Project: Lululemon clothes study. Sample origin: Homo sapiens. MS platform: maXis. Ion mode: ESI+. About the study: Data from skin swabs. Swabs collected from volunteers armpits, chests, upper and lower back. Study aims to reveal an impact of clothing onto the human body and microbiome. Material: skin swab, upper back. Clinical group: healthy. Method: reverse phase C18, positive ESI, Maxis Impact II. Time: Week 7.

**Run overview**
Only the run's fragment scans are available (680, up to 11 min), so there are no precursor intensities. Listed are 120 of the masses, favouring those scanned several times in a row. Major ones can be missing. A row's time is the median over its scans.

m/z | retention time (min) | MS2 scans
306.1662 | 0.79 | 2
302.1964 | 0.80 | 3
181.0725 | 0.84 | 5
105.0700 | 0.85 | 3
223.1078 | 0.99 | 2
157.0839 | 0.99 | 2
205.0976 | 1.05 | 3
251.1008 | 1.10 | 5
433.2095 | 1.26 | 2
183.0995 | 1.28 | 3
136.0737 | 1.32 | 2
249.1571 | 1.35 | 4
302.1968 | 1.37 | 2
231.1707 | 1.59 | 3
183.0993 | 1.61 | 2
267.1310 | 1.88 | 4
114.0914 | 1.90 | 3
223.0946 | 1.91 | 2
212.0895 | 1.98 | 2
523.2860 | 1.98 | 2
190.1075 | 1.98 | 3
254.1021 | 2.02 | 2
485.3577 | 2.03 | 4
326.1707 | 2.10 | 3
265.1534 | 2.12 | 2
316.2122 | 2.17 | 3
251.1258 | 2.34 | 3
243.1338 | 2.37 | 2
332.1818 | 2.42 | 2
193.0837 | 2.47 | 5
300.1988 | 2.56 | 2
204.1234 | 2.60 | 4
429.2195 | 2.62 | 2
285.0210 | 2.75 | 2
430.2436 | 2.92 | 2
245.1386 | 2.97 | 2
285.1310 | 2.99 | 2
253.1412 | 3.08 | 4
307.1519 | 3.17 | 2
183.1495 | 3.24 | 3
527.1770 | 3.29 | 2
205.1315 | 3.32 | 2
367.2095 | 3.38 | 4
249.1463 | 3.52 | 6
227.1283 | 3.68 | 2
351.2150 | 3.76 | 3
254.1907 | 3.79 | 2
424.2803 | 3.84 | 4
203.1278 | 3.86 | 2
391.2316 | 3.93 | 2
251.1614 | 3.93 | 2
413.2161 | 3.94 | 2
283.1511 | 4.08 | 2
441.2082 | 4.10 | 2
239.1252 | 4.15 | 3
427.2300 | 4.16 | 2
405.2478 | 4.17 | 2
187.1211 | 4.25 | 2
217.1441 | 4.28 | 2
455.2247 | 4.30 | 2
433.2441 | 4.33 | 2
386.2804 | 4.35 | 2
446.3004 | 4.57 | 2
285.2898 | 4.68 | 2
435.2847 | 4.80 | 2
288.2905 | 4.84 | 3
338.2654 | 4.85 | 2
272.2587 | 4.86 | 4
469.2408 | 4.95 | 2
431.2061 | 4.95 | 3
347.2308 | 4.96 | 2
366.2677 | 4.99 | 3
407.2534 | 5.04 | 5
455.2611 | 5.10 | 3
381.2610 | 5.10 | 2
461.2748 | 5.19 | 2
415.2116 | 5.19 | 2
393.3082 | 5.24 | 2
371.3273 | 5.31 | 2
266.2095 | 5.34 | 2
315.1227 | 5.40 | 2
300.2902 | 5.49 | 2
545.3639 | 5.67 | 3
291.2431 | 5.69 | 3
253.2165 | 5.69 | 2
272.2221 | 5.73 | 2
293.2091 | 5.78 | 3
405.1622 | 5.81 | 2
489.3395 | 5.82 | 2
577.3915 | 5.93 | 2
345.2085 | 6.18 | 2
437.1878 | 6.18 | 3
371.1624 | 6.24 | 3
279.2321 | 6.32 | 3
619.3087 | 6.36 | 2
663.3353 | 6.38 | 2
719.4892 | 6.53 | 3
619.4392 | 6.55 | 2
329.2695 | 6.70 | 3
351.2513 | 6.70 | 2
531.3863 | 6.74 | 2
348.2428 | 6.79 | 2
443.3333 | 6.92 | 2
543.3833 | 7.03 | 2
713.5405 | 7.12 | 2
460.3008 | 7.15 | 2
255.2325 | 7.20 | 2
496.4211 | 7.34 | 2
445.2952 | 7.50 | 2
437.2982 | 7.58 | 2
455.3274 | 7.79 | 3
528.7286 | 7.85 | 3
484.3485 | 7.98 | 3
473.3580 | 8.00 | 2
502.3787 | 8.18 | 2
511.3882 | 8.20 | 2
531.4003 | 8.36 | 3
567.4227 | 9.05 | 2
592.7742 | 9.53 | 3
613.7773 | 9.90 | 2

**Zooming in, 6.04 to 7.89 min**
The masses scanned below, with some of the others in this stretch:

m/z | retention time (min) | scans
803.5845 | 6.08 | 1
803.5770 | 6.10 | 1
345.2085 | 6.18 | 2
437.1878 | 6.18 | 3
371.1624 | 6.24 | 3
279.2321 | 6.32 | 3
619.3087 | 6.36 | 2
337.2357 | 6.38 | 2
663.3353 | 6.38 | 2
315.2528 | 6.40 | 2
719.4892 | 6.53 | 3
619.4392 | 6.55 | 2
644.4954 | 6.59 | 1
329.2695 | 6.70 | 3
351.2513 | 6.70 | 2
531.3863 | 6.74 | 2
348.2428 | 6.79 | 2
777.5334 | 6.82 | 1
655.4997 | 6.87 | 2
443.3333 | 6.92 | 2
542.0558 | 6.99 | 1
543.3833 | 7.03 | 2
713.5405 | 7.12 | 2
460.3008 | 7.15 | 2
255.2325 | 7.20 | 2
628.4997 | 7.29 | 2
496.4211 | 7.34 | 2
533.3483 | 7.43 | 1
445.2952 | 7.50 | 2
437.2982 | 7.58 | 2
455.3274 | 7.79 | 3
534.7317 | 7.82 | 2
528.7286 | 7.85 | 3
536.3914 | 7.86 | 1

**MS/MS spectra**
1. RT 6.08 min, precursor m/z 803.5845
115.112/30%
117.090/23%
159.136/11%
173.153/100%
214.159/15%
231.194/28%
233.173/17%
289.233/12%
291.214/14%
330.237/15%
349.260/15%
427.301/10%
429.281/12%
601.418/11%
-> Unassigned.

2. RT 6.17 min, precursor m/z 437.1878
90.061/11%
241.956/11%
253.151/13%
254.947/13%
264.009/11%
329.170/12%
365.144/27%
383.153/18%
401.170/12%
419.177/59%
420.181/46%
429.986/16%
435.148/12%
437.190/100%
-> Precursor loses H2O to 419.177, 2 H2O to 401.170. Formula candidates: C18H34N2O6PS+ 0.10.

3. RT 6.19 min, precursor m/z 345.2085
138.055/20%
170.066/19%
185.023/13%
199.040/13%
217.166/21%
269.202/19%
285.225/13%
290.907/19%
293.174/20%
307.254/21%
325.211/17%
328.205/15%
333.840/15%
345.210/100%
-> Best ion formula, uncertain: C21H29O4+. This scan alone may not settle the call. Much of the strong signal is not assigned to this ion.

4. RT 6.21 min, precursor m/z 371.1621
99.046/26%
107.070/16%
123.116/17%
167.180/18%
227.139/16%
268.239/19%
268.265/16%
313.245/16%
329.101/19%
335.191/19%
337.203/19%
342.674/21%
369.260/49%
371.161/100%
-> Small ions: 167.180 C12H23+, 99.046 C5H7O2+.

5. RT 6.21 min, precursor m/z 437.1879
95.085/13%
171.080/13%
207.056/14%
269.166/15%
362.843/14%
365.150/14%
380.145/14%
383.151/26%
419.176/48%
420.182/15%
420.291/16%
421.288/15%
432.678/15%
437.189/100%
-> Precursor loses H2O to 419.176.

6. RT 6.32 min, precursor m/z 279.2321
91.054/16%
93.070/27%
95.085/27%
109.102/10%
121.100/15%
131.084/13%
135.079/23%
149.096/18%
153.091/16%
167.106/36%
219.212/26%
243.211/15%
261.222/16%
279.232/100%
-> A weak lead: FA 18:3, C18H30O2, [M+H]+. (p = 0.63).
Peak assignments: 91.054 C7H7+; 93.070 C7H9+; 95.085 C7H11+; 109.102 C8H13+; 121.100 C9H13+; 131.084 C10H11+; 135.079 C9H11O+; 149.096 C10H13O+; 153.091 C9H13O2+; 167.106 C10H15O2+; 219.212 C16H27+ (C2H4O2 lost); 243.211 C18H27+ (2 H2O lost); 261.222 C18H29O+ (H2O lost); 279.232 precursor

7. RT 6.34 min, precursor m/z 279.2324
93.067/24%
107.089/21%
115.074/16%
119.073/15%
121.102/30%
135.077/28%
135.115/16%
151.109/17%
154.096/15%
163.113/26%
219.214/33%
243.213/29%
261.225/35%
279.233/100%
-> Best ion formula, uncertain: C18H31O2+.

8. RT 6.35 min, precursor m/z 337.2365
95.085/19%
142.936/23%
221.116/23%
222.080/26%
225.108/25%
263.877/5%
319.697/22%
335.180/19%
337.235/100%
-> Ion formula C18H34NaO4+; adduct and structure open. Another ion of the same compound would help confirm this.

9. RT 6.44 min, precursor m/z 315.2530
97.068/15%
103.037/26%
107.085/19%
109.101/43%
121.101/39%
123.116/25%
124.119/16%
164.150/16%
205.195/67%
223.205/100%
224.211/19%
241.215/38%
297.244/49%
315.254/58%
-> A weak lead: MG 15:1, C18H34O4, [M+H]+. (p = 0.57).
Peak assignments: 103.037 C4H7O3+; 107.085 C8H11+; 109.101 C8H13+; 121.101 C9H13+; 123.116 C9H15+; 205.195 C15H25+; 223.205 C15H27O+ (C3H8O3 lost); 241.215 C15H29O2+ (C3H6O2 lost); 297.244 C18H33O3+ (H2O lost); 315.254 precursor

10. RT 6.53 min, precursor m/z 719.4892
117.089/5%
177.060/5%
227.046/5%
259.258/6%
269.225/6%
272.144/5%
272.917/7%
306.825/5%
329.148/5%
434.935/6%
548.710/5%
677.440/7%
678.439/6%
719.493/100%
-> Ion formula C36H72NaO12+; adduct and structure open. Another ion of the same compound would help confirm this.

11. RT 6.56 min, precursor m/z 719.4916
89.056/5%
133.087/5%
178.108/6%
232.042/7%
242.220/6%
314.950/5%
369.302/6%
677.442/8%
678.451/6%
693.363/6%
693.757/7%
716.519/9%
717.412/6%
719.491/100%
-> Best ion formula, uncertain: C36H72NaO12+. Another ion of the same compound would help confirm this.

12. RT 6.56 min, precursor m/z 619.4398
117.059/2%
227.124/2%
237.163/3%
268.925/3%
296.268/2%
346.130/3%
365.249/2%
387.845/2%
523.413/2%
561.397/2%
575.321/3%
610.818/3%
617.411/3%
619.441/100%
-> Best ion formula, uncertain: C31H64NaO10+. Another ion of the same compound would help confirm this.

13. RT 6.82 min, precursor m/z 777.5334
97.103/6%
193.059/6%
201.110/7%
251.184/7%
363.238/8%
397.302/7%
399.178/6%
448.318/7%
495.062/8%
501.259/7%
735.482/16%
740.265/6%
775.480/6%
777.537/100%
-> Best ion formula, uncertain: C39H78NaO13+. Another ion of the same compound would help confirm this.

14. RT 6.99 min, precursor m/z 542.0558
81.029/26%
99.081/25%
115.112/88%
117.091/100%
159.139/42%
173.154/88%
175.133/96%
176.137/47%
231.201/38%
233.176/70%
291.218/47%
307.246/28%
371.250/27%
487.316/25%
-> No annotation.

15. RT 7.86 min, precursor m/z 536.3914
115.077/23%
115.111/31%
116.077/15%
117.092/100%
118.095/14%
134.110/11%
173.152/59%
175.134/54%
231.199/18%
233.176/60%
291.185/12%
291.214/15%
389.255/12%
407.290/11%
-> Small ions: 115.077 C6H11O2+.

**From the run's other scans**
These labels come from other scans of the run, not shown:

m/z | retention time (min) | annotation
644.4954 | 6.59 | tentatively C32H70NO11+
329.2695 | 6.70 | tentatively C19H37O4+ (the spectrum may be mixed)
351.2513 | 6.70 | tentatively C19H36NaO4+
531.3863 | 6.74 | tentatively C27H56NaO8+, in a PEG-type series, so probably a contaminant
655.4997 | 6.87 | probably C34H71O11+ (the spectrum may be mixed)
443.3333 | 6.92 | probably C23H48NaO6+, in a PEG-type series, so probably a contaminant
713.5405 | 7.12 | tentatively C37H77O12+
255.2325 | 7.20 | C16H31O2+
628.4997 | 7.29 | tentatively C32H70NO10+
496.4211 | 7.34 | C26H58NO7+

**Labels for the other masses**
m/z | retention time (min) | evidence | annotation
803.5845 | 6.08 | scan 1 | unknown
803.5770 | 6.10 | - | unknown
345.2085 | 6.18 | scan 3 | tentatively C21H29O4+ (the spectrum may be mixed)
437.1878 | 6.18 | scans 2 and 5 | unknown
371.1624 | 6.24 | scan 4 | unknown
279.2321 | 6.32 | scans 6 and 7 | tentatively FA 18:3, C18H30O2 [M+H]+
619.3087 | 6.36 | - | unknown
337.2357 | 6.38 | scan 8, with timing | probably [M+Na]+ of the molecule that gives 315.2528 (tentatively MG 15:1)
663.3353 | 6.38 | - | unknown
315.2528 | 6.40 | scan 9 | tentatively MG 15:1, C18H34O4 [M+H]+
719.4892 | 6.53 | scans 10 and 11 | probably C36H72NaO12+
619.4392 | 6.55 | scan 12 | tentatively C31H64NaO10+, in a PEG-type series, so probably a contaminant
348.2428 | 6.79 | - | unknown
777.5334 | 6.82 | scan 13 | tentatively C39H78NaO13+
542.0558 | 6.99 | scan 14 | unknown
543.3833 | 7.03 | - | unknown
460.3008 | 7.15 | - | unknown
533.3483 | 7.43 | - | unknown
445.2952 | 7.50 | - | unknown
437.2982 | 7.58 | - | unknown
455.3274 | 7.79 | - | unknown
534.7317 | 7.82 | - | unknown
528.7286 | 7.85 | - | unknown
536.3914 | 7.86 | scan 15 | unknown

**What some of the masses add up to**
- At 6.40 min, 2 masses probably come from one molecule, tentatively MG 15:1 (C18H34O4): 315.2528 [M+H]+ and 337.2357 [M+Na]+.